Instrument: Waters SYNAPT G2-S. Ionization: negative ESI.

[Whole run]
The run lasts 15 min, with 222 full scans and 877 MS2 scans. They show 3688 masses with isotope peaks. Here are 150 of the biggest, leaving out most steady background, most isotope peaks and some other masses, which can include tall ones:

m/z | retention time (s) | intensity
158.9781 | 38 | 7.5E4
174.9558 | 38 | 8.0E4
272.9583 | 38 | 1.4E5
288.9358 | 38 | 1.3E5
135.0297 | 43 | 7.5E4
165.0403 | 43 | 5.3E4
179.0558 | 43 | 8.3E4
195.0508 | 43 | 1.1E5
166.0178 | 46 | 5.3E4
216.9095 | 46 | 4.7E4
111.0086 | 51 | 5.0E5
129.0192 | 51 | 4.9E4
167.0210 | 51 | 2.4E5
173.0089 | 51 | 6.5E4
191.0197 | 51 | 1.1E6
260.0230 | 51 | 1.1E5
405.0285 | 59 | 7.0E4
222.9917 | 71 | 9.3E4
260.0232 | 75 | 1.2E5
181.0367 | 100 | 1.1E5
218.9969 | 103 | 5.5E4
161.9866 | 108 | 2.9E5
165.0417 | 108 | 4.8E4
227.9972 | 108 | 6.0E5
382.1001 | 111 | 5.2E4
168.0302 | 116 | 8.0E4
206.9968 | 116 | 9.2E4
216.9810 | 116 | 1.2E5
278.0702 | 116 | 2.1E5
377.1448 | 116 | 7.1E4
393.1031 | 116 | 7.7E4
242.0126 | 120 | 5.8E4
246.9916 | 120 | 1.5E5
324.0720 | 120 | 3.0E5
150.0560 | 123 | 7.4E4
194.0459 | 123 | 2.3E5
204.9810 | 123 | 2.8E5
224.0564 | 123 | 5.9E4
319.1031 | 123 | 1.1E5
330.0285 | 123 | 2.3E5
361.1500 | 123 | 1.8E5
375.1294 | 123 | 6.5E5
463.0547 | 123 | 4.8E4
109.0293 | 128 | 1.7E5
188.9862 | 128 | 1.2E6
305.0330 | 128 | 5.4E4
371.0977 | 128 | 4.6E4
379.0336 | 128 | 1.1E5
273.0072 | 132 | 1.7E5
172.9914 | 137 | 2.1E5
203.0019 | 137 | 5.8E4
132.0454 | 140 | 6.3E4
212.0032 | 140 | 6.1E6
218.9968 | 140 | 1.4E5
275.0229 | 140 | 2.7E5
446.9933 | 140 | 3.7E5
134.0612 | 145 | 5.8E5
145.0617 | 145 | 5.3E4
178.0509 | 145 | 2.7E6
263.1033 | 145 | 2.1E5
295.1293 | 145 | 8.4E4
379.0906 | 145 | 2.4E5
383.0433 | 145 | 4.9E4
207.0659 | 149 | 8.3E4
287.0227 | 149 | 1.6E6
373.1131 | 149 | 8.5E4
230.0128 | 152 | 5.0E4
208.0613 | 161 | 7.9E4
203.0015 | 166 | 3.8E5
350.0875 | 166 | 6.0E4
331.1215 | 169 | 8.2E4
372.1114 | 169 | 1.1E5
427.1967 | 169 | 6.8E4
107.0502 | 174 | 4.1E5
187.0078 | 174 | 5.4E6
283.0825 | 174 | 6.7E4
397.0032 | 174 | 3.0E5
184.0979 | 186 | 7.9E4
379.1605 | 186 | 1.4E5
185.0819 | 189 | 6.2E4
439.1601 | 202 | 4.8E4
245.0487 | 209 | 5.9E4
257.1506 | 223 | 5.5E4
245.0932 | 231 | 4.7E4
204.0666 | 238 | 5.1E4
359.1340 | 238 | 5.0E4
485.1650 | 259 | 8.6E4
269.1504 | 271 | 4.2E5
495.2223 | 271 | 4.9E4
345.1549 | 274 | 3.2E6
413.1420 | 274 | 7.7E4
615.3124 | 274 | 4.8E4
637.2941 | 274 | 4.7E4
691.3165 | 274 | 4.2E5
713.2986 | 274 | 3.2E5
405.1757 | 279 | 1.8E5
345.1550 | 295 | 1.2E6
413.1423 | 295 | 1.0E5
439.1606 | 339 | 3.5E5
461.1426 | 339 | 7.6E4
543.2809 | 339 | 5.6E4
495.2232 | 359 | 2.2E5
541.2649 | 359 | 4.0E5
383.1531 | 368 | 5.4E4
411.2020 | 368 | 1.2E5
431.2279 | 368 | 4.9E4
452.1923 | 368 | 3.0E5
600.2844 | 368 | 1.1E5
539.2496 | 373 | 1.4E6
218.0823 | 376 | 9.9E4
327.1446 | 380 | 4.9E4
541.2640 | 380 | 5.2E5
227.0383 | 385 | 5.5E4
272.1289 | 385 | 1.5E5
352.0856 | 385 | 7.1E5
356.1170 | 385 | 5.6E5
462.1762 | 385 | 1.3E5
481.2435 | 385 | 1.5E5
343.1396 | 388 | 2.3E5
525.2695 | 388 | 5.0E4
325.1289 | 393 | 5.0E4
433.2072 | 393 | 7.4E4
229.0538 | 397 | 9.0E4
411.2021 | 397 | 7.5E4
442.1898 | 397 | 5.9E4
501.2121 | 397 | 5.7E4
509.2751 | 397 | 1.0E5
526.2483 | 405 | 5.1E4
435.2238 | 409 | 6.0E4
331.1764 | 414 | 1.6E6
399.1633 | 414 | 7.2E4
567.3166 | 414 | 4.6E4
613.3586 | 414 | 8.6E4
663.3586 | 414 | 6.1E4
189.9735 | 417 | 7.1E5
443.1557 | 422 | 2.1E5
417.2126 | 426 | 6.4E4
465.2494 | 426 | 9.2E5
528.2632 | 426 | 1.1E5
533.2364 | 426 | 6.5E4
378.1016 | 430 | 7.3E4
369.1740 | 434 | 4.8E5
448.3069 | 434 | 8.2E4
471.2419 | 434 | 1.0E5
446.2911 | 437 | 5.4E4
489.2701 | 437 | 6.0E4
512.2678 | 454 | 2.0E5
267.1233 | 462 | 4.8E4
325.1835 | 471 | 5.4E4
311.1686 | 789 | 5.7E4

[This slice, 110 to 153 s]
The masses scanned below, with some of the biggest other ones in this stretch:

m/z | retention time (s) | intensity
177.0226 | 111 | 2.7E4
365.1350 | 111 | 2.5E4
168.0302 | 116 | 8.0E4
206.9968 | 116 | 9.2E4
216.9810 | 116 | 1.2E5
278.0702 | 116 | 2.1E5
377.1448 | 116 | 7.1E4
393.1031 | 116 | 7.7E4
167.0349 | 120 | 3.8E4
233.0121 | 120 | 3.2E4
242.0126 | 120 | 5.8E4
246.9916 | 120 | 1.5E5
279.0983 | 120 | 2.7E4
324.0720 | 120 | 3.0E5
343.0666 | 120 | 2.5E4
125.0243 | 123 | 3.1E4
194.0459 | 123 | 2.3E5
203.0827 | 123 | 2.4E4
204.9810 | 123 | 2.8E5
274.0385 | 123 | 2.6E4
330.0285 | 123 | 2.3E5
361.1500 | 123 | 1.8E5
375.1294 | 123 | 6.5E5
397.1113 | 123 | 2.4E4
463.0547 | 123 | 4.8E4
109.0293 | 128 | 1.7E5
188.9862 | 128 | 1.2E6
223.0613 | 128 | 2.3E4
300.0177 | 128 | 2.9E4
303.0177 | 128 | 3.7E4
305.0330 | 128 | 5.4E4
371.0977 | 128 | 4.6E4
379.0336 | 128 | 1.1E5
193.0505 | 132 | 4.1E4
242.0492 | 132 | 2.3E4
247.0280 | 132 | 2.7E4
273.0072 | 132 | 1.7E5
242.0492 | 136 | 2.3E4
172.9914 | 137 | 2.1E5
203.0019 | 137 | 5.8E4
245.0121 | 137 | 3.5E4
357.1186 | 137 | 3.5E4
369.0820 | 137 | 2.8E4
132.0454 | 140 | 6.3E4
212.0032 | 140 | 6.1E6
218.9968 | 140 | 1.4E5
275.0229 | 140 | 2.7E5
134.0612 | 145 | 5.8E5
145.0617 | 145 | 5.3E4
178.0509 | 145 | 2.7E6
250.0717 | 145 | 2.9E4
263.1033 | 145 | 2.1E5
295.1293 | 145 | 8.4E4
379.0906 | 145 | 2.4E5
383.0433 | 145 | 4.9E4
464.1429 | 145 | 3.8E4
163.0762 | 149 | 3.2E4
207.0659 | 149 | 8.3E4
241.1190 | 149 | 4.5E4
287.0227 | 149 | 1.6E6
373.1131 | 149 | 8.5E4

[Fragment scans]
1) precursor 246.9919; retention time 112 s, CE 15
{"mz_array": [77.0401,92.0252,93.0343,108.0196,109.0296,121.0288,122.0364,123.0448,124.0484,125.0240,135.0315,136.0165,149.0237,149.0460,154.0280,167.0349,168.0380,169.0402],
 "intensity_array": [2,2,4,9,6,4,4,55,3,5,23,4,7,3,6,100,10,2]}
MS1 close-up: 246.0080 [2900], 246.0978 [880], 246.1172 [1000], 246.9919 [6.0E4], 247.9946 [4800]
C8H7O7S-; most likely C8H8O7S as [M-H]-. No structure assigned. (p = 0.99). Likely class: Organic sulfuric acids and derivatives.
Annotated peaks: 167.0349 C8H7O4- (SO3 lost); 149.0237 C8H5O3- (H2O4S lost); 125.0240 C6H5O3- (C2H2O4S lost); 123.0448 C7H7O2- (CO5S lost); 121.0288 C7H5O2- (CH2O5S lost); 109.0296 C6H5O2- (C2H2O5S lost)
Structure candidates for C8H8O7S [M-H]-, most likely first: 2-[4-hydroxy-3-(sulfooxy)phenyl]acetic acid, O=C(O)Cc1ccc(O)c(OS(=O)(=O)O)c1 (0.18); something else (0.82)

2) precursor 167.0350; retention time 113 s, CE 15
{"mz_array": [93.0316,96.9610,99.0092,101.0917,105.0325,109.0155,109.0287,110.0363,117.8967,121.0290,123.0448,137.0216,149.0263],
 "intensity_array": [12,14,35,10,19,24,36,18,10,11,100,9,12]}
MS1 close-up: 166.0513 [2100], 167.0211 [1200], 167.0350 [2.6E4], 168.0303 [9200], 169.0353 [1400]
Elutes with scan 1, whose fragments include this mass, so it may be a piece formed before the scan. Without that clue: Ion formula probably C8H7O4-. (p = 0.74).
Annotated peaks: 123.0448 C7H7O2- (CO2 lost); 121.0290 C7H5O2- (CH2O2 lost); 109.0287 C6H5O2- (C2H2O2 lost); 99.0092 C4H3O3- (C4H4O lost)

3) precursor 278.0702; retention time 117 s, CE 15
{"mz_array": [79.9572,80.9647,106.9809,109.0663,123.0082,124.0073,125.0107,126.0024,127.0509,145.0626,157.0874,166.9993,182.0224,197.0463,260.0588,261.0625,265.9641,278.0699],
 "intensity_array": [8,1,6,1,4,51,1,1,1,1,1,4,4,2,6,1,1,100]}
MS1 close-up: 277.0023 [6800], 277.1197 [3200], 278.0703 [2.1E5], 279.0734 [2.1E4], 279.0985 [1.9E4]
C10H16NO6S-; most likely C10H17NO6S as [M-H]-. No structure assigned. (p = 0.92).
Annotated peaks: 278.0699 C10H16NO6S- (precursor); 260.0588 C10H14NO5S- (H2O lost); 124.0073 C2H6NO3S- (C8H10O3 lost); 106.9809 C2H3O3S- (C8H13NO3 lost)

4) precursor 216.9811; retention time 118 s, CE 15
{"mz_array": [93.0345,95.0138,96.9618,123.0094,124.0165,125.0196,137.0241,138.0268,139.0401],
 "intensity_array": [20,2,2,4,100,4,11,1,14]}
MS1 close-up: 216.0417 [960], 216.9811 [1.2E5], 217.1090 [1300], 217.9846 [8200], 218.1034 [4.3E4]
C7H5O6S-; most likely C7H6O6S as [M-H]-. No structure assigned. (p = 0.95). Likely class: Organic sulfuric acids and derivatives.
Annotated peaks: 137.0241 C7H5O3- (SO3 lost); 93.0345 C6H5O- (CO5S lost)

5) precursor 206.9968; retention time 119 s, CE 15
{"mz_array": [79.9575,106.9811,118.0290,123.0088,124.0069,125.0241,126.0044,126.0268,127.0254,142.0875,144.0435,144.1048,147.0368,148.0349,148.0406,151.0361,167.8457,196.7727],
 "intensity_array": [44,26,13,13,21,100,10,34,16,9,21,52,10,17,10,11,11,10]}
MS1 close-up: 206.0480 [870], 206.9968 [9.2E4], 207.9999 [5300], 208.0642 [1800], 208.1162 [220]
Ion formula probably C6H7O6S-.

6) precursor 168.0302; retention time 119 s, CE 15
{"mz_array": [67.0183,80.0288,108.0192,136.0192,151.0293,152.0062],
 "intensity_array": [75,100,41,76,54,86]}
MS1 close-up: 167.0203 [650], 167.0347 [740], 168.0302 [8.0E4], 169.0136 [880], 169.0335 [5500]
C7H6NO4-; most likely C7H7NO4 as [M-H]-. No structure assigned. Much of the strong signal is not assigned to this ion.

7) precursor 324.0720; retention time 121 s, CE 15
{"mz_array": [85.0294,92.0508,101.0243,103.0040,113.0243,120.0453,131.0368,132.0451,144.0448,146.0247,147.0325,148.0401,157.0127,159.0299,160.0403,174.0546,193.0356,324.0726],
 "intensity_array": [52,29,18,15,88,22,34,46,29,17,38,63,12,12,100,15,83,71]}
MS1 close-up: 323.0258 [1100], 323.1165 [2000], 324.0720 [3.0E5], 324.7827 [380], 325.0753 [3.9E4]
C14H14NO8-; most likely C14H15NO8 as [M-H]-. No structure assigned. (p = 0.99).
Annotated peaks: 324.0726 C14H14NO8- (precursor); 193.0356 C6H9O7- (C8H5NO lost); 160.0403 C9H6NO2- (C5H8O6 lost); 159.0299 C6H7O5- (C8H7NO3 lost); 148.0401 C8H6NO2- (C6H8O6 lost); 144.0448 C9H6NO- (C5H8O7 lost); 132.0451 C8H6NO- (C6H8O7 lost); 120.0453 C7H6NO-; 113.0243 C5H5O3-; 103.0040 C3H3O4-; 101.0243 C4H5O3-; 92.0508 C6H6N-; 85.0294 C4H5O2-

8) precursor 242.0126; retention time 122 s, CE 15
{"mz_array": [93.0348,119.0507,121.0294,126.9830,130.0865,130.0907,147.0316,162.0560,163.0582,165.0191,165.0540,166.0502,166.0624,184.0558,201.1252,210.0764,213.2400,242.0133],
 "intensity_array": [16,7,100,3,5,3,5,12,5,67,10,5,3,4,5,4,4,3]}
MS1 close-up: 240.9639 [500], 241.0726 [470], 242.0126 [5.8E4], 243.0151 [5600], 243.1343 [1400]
Ion formula probably C9H8NO5S-. A better scan would help confirm this. (p = 0.70).
Annotated peaks: 242.0133 C9H8NO5S- (precursor); 166.0502 C8H8NO3- (CO2S lost); 165.0191 C8H5O4- (CH3NOS lost); 162.0560 C9H8NO2- (SO3 lost); 121.0294 C7H5O2- (C2H3NO3S lost); 119.0507 C8H7O- (CHNO4S lost); 93.0348 C6H5O- (C3H3NO4S lost)

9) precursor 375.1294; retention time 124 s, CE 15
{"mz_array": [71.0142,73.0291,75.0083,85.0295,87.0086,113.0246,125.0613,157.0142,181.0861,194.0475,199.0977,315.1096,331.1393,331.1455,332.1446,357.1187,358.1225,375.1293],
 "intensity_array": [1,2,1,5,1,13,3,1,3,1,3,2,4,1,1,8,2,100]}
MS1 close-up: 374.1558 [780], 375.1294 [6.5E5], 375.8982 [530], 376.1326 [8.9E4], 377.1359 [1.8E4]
Composition C16H23O10-; not identified further. (p = 1.00).
Annotated peaks: 375.1293 C16H23O10- (precursor); 357.1187 C16H21O9- (H2O lost); 331.1393 C15H23O8- (CO2 lost); 315.1096 C14H19O8- (C2H4O2 lost); 199.0977 C10H15O4- (C6H8O6 lost); 181.0861 C10H13O3- (C6H10O7 lost); 157.0142 C6H5O5-; 125.0613 C7H9O2-; 113.0246 C5H5O3-; 87.0086 C3H3O3-; 85.0295 C4H5O2-; 75.0083 C2H3O3-; 73.0291 C3H5O2-; 71.0142 C3H3O2-

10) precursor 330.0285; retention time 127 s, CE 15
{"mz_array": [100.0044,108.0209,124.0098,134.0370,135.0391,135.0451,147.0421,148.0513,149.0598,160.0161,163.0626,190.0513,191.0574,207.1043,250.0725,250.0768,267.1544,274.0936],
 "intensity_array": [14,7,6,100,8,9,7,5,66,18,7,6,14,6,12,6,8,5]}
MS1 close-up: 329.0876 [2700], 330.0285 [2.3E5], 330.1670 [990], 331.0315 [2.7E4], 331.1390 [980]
C12H12NO8S-; most likely C12H13NO8S as [M-H]-. No structure assigned. (p = 0.93). Likely class: Carboxylic acids and derivatives.
Annotated peaks: 250.0725 C12H12NO5- (SO3 lost); 190.0513 C10H8NO3- (C2H4O5S lost); 149.0598 C9H9O2- (C3H3NO6S lost); 135.0451 C8H7O2- (C4H5NO6S lost); 100.0044 C3H2NO3-

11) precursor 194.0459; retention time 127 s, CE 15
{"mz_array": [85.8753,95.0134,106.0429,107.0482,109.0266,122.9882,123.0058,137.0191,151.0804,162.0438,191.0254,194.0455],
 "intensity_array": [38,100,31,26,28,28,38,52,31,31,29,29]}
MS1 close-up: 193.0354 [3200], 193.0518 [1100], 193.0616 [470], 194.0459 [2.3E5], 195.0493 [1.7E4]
Composition C9H8NO4-; not identified further. A better scan would help confirm this. Much of the strong signal is not assigned to this ion.

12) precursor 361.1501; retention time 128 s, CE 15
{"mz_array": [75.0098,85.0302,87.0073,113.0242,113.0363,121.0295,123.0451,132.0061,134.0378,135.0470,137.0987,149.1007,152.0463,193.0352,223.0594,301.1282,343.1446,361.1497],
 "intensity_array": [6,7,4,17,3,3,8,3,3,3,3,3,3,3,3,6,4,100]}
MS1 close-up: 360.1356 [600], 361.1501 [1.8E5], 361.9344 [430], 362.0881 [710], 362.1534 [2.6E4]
Ion formula probably C16H25O9-. (p = 0.58).
Annotated peaks: 361.1497 C16H25O9- (precursor); 301.1282 C14H21O7- (C2H4O2 lost); 193.0352 C6H9O7- (C10H16O2 lost); 137.0987 C9H13O-; 123.0451 C7H7O2-; 121.0295 C7H5O2-; 113.0242 C5H5O3-; 85.0302 C4H5O2-; 75.0098 C2H3O3-

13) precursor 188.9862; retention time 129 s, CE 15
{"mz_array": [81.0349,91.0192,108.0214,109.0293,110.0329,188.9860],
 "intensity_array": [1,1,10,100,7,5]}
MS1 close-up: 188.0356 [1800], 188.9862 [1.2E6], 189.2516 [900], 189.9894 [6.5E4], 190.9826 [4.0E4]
C6H5O5S-; most likely C6H6O5S as [M-H]-. No structure assigned. (p = 0.98). Likely class: Organic sulfuric acids and derivatives.
Annotated peaks: 188.9860 C6H5O5S- (precursor); 109.0293 C6H5O2- (SO3 lost)
Structure candidates for C6H6O5S [M-H]-, most likely first: Pyrocatechol sulfate, O=S(=O)(O)Oc1ccccc1O (0.46); something else (0.54)

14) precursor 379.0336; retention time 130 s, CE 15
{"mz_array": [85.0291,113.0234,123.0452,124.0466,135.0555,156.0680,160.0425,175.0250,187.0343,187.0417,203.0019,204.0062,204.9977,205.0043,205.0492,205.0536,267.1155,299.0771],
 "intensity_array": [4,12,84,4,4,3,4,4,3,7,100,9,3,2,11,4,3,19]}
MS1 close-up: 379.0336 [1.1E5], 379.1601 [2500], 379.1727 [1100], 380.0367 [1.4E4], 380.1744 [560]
C13H15O11S-; most likely C13H16O11S as [M-H]-. No structure assigned. (p = 0.94). Likely class: Organooxygen compounds.
Annotated peaks: 299.0771 C13H15O8- (SO3 lost); 205.0492 C11H9O4- (C2H6O7S lost); 203.0019 C7H7O5S- (C6H8O6 lost); 187.0417 C11H7O3-; 123.0452 C7H7O2-; 113.0234 C5H5O3-; 85.0291 C4H5O2-

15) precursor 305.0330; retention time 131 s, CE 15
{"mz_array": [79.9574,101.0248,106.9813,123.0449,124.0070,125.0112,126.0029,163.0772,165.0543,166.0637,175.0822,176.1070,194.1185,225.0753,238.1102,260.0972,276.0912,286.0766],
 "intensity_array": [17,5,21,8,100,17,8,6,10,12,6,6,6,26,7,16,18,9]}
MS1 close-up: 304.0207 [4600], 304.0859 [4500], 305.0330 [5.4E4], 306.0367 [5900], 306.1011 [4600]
Composition C11H13O8S-; not identified further. A better scan would help confirm this.

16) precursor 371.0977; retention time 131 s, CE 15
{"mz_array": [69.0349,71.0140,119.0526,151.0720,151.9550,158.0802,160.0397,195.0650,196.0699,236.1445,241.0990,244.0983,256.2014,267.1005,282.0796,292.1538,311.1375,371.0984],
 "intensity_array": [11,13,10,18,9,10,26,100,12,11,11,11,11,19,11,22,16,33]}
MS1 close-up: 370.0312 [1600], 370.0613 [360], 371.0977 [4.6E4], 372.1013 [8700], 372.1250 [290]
Ion formula probably C16H19O10-. A better scan would help confirm this. Much of the strong signal is not assigned to this ion.

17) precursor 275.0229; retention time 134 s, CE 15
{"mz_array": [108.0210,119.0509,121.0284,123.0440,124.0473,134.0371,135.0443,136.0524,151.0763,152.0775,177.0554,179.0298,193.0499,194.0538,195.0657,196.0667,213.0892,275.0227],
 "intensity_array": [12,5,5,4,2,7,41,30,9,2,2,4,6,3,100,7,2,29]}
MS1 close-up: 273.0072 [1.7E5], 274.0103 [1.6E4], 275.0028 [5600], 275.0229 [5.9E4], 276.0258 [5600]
[M-H]- of C10H12O7S; probably Dihydro-ferulic acid sulfate, COc1cc(CCC(=O)O)ccc1OS(=O)(=O)O or a near isomer. (p = 0.71). Likely class: Phenylpropanoic acids.
Annotated peaks: 275.0227 C10H11O7S- (precursor); 195.0657 C10H11O4- (SO3 lost); 193.0499 C10H9O4- (H2O3S lost); 151.0763 C9H11O2- (CO5S lost); 135.0443 C8H7O2- (C2H4O5S lost); 123.0440 C7H7O2- (C3H4O5S lost); 121.0284 C7H5O2- (C3H6O5S lost); 119.0509 C8H7O- (C2H4O6S lost)
Structure candidates for C10H12O7S [M-H]-, most likely first: Dihydro-ferulic acid sulfate, COc1cc(CCC(=O)O)ccc1OS(=O)(=O)O (0.24); COc1ccc(CCC(=O)O)cc1OS(=O)(=O)O (0.09); something else (0.67)

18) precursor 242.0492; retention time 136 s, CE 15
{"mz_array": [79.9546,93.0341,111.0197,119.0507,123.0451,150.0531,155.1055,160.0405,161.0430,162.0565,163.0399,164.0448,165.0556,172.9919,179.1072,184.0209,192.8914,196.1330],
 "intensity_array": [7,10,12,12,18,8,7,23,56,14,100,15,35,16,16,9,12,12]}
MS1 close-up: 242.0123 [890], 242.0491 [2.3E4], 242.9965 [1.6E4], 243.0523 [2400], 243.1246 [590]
Ion formula probably C10H12NO4S-. (p = 0.54).
Annotated peaks: 172.9919 C6H5O4S- (C4H7N lost); 165.0556 C9H9O3- (CH3NOS lost); 163.0399 C9H7O3- (CH5NOS lost); 162.0565 C9H8NO2- (CH4O2S lost); 160.0405 C9H6NO2-; 123.0451 C7H7O2- (C3H5NO2S lost); 119.0507 C8H7O- (C2H5NO3S lost); 93.0341 C6H5O- (C4H7NO3S lost)

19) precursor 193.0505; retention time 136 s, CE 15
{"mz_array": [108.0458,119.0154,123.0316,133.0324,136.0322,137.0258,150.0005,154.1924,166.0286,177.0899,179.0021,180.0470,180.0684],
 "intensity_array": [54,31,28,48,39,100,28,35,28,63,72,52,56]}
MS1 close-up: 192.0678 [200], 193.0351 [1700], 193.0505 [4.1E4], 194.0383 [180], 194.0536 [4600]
Ion formula probably C10H9O4-. Much of the strong signal is not assigned to this ion.

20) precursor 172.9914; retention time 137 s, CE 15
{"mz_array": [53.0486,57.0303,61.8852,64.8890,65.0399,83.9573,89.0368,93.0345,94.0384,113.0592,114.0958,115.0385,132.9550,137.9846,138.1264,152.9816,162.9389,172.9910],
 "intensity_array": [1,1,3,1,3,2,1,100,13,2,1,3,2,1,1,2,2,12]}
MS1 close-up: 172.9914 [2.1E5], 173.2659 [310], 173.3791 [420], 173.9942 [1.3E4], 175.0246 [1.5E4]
C6H5O4S-; most likely C6H6O4S as [M-H]-. No structure assigned. (p = 0.89). Likely class: Organic sulfuric acids and derivatives. A better scan would help confirm this.
Annotated peaks: 172.9910 C6H5O4S- (precursor); 93.0345 C6H5O- (SO3 lost)

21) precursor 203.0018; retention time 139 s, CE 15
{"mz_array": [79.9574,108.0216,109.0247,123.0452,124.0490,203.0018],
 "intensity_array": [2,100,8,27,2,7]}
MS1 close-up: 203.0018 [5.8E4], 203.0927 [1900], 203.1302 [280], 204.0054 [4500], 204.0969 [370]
C7H7O5S-; most likely C7H8O5S as [M-H]-. No structure assigned. (p = 1.00). Likely class: Organic sulfuric acids and derivatives.
Annotated peaks: 203.0018 C7H7O5S- (precursor); 123.0452 C7H7O2- (SO3 lost)
Structure candidates for C7H8O5S [M-H]-, most likely first: 2-Methoxyphenol sulfate, COc1ccccc1OS(=O)(=O)O (0.12); 3-Methoxyphenol sulfate, COc1cccc(OS(=O)(=O)O)c1 (0.03); something else (0.85)

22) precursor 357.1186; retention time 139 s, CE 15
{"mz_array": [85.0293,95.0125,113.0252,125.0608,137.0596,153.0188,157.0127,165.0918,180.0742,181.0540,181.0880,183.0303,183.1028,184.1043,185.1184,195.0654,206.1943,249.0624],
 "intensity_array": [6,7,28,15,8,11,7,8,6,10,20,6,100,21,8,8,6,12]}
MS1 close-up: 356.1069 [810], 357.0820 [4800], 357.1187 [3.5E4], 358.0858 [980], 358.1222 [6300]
Ion formula probably C16H21O9-. (p = 0.62).
Annotated peaks: 249.0624 C9H13O8- (C7H8O lost); 195.0654 C10H11O4- (C6H10O5 lost); 185.1184 C10H17O3- (C6H4O6 lost); 183.1028 C10H15O3- (C6H6O6 lost); 183.0303 C8H7O5- (C8H14O4 lost); 181.0880 C10H13O3- (C6H8O6 lost); 165.0918 C10H13O2- (C6H8O7 lost); 153.0188 C7H5O4-; 137.0596 C8H9O2-; 125.0608 C7H9O2-; 113.0252 C5H5O3-; 85.0293 C4H5O2-

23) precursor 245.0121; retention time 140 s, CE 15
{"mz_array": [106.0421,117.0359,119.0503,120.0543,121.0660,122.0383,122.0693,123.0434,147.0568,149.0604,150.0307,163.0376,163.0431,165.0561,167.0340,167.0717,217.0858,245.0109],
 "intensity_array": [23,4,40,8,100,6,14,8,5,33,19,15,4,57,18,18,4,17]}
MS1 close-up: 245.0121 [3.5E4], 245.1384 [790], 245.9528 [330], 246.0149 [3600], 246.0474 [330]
[M-H]- of C9H10O6S, probably 3-(3-Hydroxyphenyl)propionic acid sulfate, O=C(O)CCc1cccc(OS(=O)(=O)O)c1. (p = 0.75). Likely class: Phenylpropanoic acids.
Annotated peaks: 245.0109 C9H9O6S- (precursor); 167.0340 C8H7O4- (CH2O2S lost); 165.0561 C9H9O3- (*Oc1cccc(CCC(=O)O)c1); 149.0604 C9H9O2- (*c1cccc(CCC(=O)O)c1); 121.0660 C8H9O- (CO5S lost); 119.0503 C8H7O- (CH2O5S lost); 117.0359 C8H5O- (CH4O5S lost)
Structure candidates for C9H10O6S [M-H]-, most likely first: 3-(3-Hydroxyphenyl)propionic acid sulfate, O=C(O)CCc1cccc(OS(=O)(=O)O)c1 (0.75); something else (0.25)

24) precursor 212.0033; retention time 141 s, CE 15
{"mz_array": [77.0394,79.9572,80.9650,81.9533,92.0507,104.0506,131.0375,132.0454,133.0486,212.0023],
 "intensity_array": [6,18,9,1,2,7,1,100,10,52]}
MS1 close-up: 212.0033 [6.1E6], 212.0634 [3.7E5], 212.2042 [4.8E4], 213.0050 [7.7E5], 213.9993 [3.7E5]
C8H6NO4S-; most likely C8H7NO4S as [M-H]-. No structure assigned. (p = 0.99).
Annotated peaks: 212.0023 C8H6NO4S- (precursor); 132.0454 C8H6NO- (SO3 lost); 104.0506 C7H6N- (CO4S lost); 80.9650 HO3S- (C8H5NO lost); 77.0394 C6H5- (C2HNO4S lost)
Structure candidates for C8H7NO4S [M-H]-, most likely first: Indoxyl sulfate, O=S(=O)(O)Oc1c[nH]c2ccccc12 (0.32); something else (0.68)

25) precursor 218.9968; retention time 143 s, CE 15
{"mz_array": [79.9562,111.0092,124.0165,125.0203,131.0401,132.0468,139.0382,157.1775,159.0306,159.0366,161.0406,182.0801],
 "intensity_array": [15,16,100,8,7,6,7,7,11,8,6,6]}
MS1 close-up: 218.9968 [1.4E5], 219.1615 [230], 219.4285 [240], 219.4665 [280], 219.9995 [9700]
Comes out with scan 20, and the two masses fit one molecule, C6H6O4S, as [M-H]- there and [M+HCOO]- here. The ion is then C7H7O6S-.
Annotated peaks: 159.0306 C6H7O5- (COS lost); 111.0092 C5H3O3- (C2H4O3S lost)

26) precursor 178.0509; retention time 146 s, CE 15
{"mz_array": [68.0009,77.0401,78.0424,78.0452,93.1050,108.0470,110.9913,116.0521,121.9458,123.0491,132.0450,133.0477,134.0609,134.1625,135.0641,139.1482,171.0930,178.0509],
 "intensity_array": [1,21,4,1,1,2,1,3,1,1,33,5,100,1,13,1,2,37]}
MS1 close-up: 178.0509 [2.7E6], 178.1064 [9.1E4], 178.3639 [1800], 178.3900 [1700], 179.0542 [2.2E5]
Composition C9H8NO3-; not identified further. (p = 1.00).
Annotated peaks: 178.0509 C9H8NO3- (precursor); 134.0609 C8H8NO- (CO2 lost); 132.0450 C8H6NO- (CH2O2 lost); 77.0401 C6H5- (C3H3NO3 lost)

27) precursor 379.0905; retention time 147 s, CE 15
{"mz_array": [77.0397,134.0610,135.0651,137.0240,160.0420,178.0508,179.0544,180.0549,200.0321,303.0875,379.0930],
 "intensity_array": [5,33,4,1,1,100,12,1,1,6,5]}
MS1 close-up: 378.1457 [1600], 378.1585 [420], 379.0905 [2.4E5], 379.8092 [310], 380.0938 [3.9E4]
C18H14F3N2O4-; most likely C18H15F3N2O4 as [M-H]-. No structure assigned. (p = 0.99) Likely class: Benzene and substituted derivatives.

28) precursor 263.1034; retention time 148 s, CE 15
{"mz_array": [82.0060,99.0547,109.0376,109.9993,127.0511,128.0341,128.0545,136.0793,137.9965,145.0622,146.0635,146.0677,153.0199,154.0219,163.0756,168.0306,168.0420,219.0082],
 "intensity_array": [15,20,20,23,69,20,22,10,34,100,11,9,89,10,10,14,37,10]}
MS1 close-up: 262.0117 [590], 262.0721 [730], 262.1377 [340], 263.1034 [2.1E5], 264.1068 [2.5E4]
[M-H]- of C13H16N2O4; probably Phenylacetylglutamine, NC(=O)CCC(NC(=O)Cc1ccccc1)C(=O)O or a near isomer. (p = 0.72). Likely class: Carboxylic acids and derivatives.
Annotated peaks: 168.0306 C7H6NO4- (C6H9N lost); 163.0756 C10H11O2- (C3H4N2O2 lost); 153.0199 C7H5O4- (C6H10N2 lost); 145.0622 C5H9N2O3- (C8H6O lost); 128.0341 C5H6NO3- (C8H9NO lost); 127.0511 C5H7N2O2- (C8H8O2 lost)
Structure candidates for C13H16N2O4 [M-H]-, most likely first: Phenylacetylglutamine, NC(=O)CCC(NC(=O)Cc1ccccc1)C(=O)O (0.41); something else (0.59)

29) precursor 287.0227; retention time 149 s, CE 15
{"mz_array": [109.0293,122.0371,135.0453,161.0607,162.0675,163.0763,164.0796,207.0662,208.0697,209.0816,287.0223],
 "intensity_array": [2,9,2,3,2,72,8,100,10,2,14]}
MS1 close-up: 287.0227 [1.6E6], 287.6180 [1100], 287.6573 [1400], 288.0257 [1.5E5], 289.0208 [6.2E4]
C11H11O7S-; most likely C11H12O7S as [M-H]-. No structure assigned. (p = 0.84).
Annotated peaks: 287.0223 C11H11O7S- (precursor); 207.0662 C11H11O4- (SO3 lost); 163.0763 C10H11O2- (CO5S lost)
Structure candidates for C11H12O7S [M-H]-, most likely first: O=C1CCC(Cc2ccc(O)c(OS(=O)(=O)O)c2)O1 (0.06); O=C1CCC(Cc2ccc(OS(=O)(=O)O)c(O)c2)O1 (0.05); something else (0.89)

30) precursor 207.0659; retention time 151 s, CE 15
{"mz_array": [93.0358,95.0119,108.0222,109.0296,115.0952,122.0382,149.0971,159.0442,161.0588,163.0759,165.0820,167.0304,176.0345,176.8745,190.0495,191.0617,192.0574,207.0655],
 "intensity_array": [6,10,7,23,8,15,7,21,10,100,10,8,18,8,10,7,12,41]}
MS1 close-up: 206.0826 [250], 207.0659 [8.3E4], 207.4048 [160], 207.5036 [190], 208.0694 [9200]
Comes out with scan 29, whose fragments include this mass, so it may be a piece formed before the scan. Without that clue: Composition C11H11O4-; not identified further. May be an in-source fragment. (p = 0.97).
Annotated peaks: 207.0655 C11H11O4- (precursor); 163.0759 C10H11O2- (CO2 lost); 159.0442 C10H7O2- (CH4O2 lost); 109.0296 C6H5O2- (C5H6O2 lost); 93.0358 C6H5O- (C5H6O3 lost)

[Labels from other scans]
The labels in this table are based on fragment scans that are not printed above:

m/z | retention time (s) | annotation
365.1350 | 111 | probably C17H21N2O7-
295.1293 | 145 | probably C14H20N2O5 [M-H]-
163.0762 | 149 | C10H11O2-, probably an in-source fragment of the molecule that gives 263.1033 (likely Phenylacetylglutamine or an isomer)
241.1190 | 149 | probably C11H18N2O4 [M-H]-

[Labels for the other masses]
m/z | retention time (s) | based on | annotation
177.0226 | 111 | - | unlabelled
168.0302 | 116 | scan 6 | probably C7H7NO4 [M-H]- (the spectrum may be mixed)
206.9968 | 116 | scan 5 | tentatively C6H7O6S-
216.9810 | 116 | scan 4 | probably C7H6O6S [M-H]-
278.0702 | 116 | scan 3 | probably C10H17NO6S [M-H]-
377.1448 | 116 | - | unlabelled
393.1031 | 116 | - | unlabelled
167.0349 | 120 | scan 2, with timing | C8H7O4-, probably an in-source fragment of the molecule that gives 246.9916 (C8H8O7S)
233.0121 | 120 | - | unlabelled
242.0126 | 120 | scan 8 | tentatively C9H8NO5S-
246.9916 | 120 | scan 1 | probably C8H8O7S [M-H]-
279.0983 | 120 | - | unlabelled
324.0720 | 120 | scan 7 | probably C14H15NO8 [M-H]-
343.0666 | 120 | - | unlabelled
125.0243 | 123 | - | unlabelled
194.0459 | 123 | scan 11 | probably C9H8NO4- (the spectrum may be mixed)
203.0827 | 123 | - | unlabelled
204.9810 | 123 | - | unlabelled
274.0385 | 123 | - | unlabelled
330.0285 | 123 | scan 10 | probably C12H13NO8S [M-H]-
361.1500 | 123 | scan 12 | tentatively C16H25O9-
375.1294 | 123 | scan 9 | C16H23O10-
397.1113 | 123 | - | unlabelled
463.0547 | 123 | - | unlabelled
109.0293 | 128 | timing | probably an in-source fragment of the molecule that gives 188.9862 (C6H6O5S)
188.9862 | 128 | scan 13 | probably C6H6O5S [M-H]-
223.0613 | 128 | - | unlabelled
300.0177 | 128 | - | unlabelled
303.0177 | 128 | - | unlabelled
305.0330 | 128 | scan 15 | probably C11H13O8S-
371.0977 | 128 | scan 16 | tentatively C16H19O10- (the spectrum may be mixed)
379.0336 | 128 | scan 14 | probably C13H16O11S [M-H]-
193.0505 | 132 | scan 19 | tentatively C10H9O4- (the spectrum may be mixed)
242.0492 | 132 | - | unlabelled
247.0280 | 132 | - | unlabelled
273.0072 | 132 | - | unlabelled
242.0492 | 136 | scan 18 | tentatively C10H12NO4S-
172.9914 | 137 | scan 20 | probably C6H6O4S [M-H]-
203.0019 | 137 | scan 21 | probably C7H8O5S [M-H]-
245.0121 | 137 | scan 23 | likely 3-(3-Hydroxyphenyl)propionic acid sulfate, C9H10O6S [M-H]-
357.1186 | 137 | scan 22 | tentatively C16H21O9-
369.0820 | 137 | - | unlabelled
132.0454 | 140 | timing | probably an in-source fragment of the molecule that gives 212.0032 (C8H7NO4S)
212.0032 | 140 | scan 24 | probably C8H7NO4S [M-H]-
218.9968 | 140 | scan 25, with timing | probably [M+HCOO]- of the molecule that gives 172.9914 (C6H6O4S)
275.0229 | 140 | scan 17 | likely Dihydro-ferulic acid sulfate or an isomer, C10H12O7S [M-H]-
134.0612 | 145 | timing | probably an in-source fragment of the molecule that gives 178.0509 (C9H8NO3-)
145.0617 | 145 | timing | probably an in-source fragment of the molecule that gives 263.1033 (likely Phenylacetylglutamine or an isomer)
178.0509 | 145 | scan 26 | C9H8NO3-
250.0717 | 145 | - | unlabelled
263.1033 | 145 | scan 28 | likely Phenylacetylglutamine or an isomer, C13H16N2O4 [M-H]-
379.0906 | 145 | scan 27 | probably C18H15F3N2O4 [M-H]-
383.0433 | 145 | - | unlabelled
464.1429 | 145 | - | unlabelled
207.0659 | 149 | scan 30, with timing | C11H11O4-, probably an in-source fragment of the molecule that gives 287.0227 (C11H12O7S)
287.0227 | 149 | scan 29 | probably C11H12O7S [M-H]-
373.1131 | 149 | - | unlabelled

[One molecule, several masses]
- At 120 s, 2 masses probably come from one molecule, C8H8O7S: 246.9916 [M-H]- and 167.0349 fragment.
- At 128 s, 2 masses probably come from one molecule, C6H6O5S: 188.9862 [M-H]- and 109.0293 fragment.
- At 137 s, 2 masses probably come from one molecule, C6H6O4S: 172.9914 [M-H]- and 218.9968 [M+HCOO]-.
- At 140 s, 2 masses probably come from one molecule, C8H7NO4S: 212.0032 [M-H]- and 132.0454 fragment.
- At 145 s, 3 masses probably come from one molecule, likely Phenylacetylglutamine or an isomer (C13H16N2O4): 263.1033 [M-H]-, 145.0617 fragment and 163.0762 fragment.
- At 149 s, 2 masses probably come from one molecule, C11H12O7S: 287.0227 [M-H]- and 207.0659 fragment.